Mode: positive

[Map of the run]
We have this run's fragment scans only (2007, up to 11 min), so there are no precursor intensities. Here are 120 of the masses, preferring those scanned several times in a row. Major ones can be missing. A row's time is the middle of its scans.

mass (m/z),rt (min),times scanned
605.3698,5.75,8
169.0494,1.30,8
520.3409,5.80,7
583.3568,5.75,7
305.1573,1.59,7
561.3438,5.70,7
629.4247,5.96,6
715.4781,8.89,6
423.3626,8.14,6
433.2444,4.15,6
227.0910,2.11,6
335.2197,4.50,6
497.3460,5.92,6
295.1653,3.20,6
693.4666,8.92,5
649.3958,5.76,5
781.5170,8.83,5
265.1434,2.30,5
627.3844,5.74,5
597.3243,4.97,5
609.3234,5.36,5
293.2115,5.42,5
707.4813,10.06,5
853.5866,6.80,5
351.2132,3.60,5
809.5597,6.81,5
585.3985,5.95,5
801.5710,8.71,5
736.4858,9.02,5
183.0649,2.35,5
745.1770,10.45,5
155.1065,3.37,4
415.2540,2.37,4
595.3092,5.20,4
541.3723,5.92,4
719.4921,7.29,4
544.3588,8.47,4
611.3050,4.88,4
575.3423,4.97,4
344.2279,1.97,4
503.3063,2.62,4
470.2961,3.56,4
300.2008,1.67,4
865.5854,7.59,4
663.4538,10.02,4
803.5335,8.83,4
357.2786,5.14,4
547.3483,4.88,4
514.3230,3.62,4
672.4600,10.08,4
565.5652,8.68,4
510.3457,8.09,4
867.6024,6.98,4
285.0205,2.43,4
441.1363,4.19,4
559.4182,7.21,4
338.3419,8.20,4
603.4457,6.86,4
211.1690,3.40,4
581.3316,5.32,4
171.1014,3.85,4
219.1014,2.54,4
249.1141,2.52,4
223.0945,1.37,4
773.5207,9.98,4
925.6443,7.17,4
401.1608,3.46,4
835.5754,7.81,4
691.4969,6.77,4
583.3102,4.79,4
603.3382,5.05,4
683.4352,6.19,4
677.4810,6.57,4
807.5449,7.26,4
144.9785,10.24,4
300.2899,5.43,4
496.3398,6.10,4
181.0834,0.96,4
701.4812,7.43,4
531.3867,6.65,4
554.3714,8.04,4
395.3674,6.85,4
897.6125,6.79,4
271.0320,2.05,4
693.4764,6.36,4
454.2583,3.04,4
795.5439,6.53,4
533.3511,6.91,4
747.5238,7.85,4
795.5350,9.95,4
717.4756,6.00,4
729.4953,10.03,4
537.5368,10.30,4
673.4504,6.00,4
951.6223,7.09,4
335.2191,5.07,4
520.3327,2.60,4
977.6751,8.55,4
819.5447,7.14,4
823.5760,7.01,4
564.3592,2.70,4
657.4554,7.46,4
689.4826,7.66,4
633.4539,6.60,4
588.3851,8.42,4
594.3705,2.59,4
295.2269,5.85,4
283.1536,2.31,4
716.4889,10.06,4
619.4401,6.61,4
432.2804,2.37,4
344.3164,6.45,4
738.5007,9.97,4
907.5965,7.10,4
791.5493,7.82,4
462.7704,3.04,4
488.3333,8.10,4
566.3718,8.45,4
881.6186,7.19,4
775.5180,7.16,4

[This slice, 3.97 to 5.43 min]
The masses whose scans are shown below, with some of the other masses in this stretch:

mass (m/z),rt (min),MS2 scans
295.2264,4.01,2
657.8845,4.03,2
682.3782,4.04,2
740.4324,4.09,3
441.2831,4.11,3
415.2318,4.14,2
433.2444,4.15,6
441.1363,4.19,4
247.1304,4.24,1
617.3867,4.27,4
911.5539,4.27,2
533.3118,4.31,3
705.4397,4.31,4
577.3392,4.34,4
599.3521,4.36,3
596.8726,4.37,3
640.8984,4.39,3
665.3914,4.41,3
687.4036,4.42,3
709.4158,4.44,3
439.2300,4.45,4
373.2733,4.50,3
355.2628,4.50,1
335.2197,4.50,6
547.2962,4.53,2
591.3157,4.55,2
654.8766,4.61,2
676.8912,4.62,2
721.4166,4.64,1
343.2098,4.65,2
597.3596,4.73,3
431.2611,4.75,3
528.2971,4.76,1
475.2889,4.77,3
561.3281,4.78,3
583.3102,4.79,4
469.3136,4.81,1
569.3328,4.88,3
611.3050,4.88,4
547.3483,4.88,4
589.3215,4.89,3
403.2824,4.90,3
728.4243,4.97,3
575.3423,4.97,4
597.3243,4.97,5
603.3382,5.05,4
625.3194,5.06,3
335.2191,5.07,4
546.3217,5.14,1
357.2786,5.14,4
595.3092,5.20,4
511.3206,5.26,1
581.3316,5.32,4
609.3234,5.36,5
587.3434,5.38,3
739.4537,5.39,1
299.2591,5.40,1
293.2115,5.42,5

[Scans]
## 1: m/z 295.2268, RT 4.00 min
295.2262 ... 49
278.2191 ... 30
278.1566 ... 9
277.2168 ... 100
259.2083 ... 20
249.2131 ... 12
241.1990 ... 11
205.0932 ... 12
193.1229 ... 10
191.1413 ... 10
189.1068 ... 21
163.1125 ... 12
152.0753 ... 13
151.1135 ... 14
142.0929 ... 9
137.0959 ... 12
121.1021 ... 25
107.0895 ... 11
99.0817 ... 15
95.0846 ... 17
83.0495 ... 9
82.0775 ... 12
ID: The ion is C18H31O3+.

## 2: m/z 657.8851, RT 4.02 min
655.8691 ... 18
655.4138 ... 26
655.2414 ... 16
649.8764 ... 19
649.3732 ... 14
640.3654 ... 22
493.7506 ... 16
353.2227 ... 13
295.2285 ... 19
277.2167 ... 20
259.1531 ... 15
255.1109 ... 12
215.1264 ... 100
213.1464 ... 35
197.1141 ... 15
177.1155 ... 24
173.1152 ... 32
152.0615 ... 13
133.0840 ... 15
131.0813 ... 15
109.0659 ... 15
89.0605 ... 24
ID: Fragments with one fitting formula: 131.0813 C5H11N2O2+.

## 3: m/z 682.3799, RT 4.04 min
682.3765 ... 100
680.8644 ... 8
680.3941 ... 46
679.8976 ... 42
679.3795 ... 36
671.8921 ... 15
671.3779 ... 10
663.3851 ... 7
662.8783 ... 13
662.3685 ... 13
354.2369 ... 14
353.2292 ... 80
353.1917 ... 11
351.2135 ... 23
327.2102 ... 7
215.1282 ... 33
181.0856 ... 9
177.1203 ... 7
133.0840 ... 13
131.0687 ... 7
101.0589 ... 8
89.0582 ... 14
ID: Unassigned.

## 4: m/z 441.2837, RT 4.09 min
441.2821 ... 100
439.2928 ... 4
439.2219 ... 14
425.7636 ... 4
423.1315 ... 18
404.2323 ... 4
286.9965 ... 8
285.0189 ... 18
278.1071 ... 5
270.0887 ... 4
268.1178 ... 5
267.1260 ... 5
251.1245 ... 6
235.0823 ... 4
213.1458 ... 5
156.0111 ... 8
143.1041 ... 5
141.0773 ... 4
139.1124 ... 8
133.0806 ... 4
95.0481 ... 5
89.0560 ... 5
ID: No confident match or formula.

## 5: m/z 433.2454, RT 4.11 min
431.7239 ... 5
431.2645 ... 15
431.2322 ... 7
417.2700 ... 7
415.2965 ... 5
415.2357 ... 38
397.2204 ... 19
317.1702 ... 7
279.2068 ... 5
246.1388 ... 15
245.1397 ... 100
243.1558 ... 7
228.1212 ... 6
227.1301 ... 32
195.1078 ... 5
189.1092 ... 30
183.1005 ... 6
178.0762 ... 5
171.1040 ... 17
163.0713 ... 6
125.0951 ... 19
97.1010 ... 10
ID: Ion formula probably C21H37O9+. A better scan would help confirm this.

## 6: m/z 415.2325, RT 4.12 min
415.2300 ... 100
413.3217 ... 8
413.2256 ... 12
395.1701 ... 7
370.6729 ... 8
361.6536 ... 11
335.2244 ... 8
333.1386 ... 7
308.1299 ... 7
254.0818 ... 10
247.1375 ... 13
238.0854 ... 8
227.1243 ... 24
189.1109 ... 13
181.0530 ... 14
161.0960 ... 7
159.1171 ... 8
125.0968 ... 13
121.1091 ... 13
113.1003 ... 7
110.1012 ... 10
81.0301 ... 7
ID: Ion formula probably C21H35O8+. A better scan would help confirm this.

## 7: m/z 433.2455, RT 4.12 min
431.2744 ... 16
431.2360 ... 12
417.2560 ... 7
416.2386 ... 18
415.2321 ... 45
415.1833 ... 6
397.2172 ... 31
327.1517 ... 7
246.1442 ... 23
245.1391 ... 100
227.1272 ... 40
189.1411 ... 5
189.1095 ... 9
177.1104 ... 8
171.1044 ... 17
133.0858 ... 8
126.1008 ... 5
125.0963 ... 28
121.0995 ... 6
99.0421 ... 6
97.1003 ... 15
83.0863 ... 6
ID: Ion formula probably C21H37O9+. A better scan would help confirm this.

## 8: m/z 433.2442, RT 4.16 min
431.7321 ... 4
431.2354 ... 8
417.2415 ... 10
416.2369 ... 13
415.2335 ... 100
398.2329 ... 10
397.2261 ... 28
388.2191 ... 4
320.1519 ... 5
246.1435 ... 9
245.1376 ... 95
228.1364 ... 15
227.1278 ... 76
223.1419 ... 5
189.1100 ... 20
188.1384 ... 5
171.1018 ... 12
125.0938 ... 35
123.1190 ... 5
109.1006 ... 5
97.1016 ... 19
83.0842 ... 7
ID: Ion formula probably C21H37O9+. A better scan would help confirm this. Estimated probability 0.74.
Fragment ions:
- 97.1016: C7H13+
- 109.1006: C8H13+
- 171.1018: C9H15O3+
- 227.1278: C12H19O4+
- 245.1376: C12H21O5+
- 415.2335: C21H35O8+ (loss of H2O)

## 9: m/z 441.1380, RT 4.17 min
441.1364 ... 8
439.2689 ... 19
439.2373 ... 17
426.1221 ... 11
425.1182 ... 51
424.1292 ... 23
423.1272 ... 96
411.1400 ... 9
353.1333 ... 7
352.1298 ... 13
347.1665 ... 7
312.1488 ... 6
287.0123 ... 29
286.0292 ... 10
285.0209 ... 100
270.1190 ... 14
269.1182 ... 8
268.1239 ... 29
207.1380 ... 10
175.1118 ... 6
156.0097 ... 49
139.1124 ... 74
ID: Ion formula probably C19H26ClN4O4S+.

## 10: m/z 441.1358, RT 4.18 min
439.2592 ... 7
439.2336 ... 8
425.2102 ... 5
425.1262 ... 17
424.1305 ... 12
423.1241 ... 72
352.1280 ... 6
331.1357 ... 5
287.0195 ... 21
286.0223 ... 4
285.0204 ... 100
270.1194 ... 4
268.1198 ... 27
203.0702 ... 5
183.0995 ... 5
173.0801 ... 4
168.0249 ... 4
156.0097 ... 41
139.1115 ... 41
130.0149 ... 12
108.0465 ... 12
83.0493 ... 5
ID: Ion formula probably C19H26ClN4O4S+. Estimated probability 0.61.
Fragment ions:
- 83.0493: C5H7O+
- 139.1115: C9H15O+
- 156.0097: C4H4N4OS+•
- 168.0249: C5H11ClNOS+
- 173.0801: C8H13O4+
- 183.0995: C5H16ClN4O+
- 203.0702: C12H11O3+
- 268.1198: C13H19ClN3O+
- 285.0204: C10H10ClN4O2S+
- 423.1241: C19H24ClN4O3S+ (loss of H2O)
- 424.1305: C19H25ClN4O3S+•

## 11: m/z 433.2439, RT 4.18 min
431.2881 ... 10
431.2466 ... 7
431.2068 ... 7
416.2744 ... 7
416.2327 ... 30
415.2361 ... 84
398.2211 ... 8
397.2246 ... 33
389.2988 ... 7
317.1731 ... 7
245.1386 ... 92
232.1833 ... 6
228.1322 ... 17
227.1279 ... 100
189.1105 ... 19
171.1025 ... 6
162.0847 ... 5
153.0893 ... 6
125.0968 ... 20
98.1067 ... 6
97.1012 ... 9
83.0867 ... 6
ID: Ion formula probably C21H37O9+. A better scan would help confirm this.

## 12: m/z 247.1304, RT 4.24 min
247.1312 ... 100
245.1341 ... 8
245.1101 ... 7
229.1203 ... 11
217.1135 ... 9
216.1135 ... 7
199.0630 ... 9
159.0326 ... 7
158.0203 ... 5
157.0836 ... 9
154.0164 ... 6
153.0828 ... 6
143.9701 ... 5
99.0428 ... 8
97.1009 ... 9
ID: Ion formula probably C13H20NaO3+.

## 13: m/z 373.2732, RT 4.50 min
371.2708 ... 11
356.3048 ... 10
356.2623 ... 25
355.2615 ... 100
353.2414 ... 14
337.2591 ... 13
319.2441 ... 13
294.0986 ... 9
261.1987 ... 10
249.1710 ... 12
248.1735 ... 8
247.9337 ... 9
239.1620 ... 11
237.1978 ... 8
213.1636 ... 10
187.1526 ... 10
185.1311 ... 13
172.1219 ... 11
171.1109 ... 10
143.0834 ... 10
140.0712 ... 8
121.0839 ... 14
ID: The ion is C24H37O3+.

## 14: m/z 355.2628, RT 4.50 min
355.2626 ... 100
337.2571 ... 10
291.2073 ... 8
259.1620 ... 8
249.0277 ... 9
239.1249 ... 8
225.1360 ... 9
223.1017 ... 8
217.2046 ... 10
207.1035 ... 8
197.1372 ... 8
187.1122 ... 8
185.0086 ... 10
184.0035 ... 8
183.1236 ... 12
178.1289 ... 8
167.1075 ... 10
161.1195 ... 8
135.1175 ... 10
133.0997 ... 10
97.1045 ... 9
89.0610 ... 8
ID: The ion is C24H35O2+. This ion alone may not settle the call.

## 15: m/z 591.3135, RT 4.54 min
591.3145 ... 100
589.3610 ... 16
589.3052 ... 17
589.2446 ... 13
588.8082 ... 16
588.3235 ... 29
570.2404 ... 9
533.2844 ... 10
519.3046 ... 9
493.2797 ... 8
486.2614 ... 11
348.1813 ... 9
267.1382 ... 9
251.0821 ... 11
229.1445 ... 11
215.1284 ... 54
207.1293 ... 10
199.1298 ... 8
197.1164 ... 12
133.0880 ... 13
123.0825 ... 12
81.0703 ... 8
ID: Ion formula probably C30H48NaO10+. This ion alone may not settle the call.

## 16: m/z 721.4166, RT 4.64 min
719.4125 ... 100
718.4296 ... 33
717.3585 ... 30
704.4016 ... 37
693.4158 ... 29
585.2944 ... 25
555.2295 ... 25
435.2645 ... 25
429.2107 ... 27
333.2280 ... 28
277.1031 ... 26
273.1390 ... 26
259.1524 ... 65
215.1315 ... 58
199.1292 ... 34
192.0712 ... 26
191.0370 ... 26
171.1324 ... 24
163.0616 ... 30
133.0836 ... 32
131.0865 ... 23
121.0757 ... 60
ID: Fragments with one fitting formula: 121.0757 C7H9N2+.

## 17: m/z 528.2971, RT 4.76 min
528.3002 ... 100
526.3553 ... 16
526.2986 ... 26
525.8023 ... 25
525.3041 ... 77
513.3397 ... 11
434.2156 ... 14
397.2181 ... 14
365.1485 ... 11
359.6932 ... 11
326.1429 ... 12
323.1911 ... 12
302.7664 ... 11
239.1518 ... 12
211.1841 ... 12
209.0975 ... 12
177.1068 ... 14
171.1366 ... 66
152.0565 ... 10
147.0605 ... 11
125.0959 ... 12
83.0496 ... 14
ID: Fragments with one fitting formula: 125.0959 C8H13O+, 83.0496 C5H7O+.

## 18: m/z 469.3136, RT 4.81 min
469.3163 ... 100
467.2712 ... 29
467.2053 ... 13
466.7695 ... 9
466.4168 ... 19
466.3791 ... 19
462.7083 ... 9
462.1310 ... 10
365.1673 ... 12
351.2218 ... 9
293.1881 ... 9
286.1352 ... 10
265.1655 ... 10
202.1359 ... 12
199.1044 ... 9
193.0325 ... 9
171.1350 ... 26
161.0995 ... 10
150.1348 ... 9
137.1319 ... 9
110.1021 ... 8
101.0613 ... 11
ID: Fragments with one fitting formula: 137.1319 C10H17+.

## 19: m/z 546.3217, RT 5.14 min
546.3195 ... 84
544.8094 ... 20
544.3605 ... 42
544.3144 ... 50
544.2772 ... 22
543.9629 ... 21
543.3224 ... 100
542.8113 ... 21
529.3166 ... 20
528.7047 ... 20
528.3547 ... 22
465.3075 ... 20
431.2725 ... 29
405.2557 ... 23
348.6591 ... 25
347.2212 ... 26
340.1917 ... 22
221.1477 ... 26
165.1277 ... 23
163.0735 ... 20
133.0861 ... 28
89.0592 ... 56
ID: Fragments with one fitting formula: 165.1277 C11H17O+, 133.0861 C6H13O3+, 89.0592 C4H9O2+. Commonly read as 133.0861 (polyethylene glycol unit), 89.0592 (polyethylene glycol unit), though other structures fit.

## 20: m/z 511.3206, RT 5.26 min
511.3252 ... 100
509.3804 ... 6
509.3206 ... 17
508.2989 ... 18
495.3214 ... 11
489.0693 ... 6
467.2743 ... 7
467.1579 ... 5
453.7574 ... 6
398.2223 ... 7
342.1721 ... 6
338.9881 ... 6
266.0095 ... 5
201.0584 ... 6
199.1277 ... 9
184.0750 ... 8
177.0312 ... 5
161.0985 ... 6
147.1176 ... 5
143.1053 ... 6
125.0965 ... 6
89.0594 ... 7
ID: Fragments with one fitting formula: 125.0965 C8H13O+, 89.0594 C4H9O2+. Commonly read as 89.0594 (polyethylene glycol unit), though other structures fit.

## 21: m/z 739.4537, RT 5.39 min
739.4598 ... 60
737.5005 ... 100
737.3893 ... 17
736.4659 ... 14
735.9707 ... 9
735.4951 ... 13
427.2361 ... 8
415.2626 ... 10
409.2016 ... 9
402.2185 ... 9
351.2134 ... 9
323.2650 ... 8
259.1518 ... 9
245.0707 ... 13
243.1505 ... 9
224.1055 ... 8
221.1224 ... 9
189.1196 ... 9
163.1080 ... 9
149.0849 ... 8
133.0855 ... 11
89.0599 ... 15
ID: Fragments with one fitting formula: 133.0855 C6H13O3+, 89.0599 C4H9O2+.

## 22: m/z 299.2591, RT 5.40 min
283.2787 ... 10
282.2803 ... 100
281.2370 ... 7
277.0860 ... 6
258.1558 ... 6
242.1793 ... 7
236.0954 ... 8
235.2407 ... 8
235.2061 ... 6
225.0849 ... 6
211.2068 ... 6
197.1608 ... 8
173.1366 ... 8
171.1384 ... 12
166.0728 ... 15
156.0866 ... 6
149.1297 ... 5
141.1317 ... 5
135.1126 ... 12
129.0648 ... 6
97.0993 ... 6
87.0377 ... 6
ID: The ion is C18H35O3+. A better scan would help confirm this. Some main peaks are unassigned, so the spectrum may be mixed.

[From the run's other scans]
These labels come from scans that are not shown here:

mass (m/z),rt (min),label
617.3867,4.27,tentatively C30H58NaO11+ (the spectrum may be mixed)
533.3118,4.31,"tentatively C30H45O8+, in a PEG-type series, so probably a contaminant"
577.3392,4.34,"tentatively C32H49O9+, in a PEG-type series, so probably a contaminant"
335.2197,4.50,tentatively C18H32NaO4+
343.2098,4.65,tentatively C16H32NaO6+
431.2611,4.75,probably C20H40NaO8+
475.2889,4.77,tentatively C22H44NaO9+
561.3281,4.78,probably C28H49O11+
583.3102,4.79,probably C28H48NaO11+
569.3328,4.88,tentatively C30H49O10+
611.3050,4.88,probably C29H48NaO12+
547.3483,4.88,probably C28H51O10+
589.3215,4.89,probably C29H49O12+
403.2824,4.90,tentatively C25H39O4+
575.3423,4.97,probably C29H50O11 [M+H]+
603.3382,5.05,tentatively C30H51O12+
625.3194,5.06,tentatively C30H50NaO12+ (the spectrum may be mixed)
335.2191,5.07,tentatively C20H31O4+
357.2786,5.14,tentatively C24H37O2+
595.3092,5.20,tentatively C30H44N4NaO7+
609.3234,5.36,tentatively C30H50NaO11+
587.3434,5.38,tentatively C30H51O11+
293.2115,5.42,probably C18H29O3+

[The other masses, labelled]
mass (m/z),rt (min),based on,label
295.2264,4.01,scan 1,probably C18H31O3+
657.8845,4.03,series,"likely a PEG-type polymer or detergent, one of a series 44.026 Da apart in neutral mass"
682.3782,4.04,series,"likely a PEG-type polymer or detergent, one of a series 44.026 Da apart in neutral mass"
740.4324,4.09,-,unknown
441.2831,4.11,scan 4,unknown
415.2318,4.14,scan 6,tentatively C21H35O8+
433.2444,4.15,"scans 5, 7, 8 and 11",tentatively C21H37O9+
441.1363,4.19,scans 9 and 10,tentatively C19H26ClN4O4S+
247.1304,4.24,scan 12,tentatively C13H20NaO3+
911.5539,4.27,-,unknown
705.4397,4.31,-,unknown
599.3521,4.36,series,"likely a PEG-type polymer or detergent, one of a series 44.026 Da apart in neutral mass"
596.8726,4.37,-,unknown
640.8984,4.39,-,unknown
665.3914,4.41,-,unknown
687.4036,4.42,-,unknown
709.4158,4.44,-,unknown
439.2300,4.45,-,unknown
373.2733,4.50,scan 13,probably C24H37O3+
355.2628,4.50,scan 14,probably C24H35O2+
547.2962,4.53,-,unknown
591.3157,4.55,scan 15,tentatively C30H48NaO10+
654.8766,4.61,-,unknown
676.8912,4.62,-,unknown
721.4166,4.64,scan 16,unknown
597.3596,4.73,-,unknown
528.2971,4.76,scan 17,unknown
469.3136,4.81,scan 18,unknown
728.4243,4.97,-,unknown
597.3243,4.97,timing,probably [M+Na]+ of the molecule that gives 575.3423 (C29H50O11)
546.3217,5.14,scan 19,unknown
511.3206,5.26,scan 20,unknown
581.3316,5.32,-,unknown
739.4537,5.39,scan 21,unknown
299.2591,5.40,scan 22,probably C18H35O3+ (the spectrum may be mixed)

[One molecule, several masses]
- At 4.97 min, 2 masses probably come from one molecule, C29H50O11: 575.3423 [M+H]+ and 597.3243 [M+Na]+.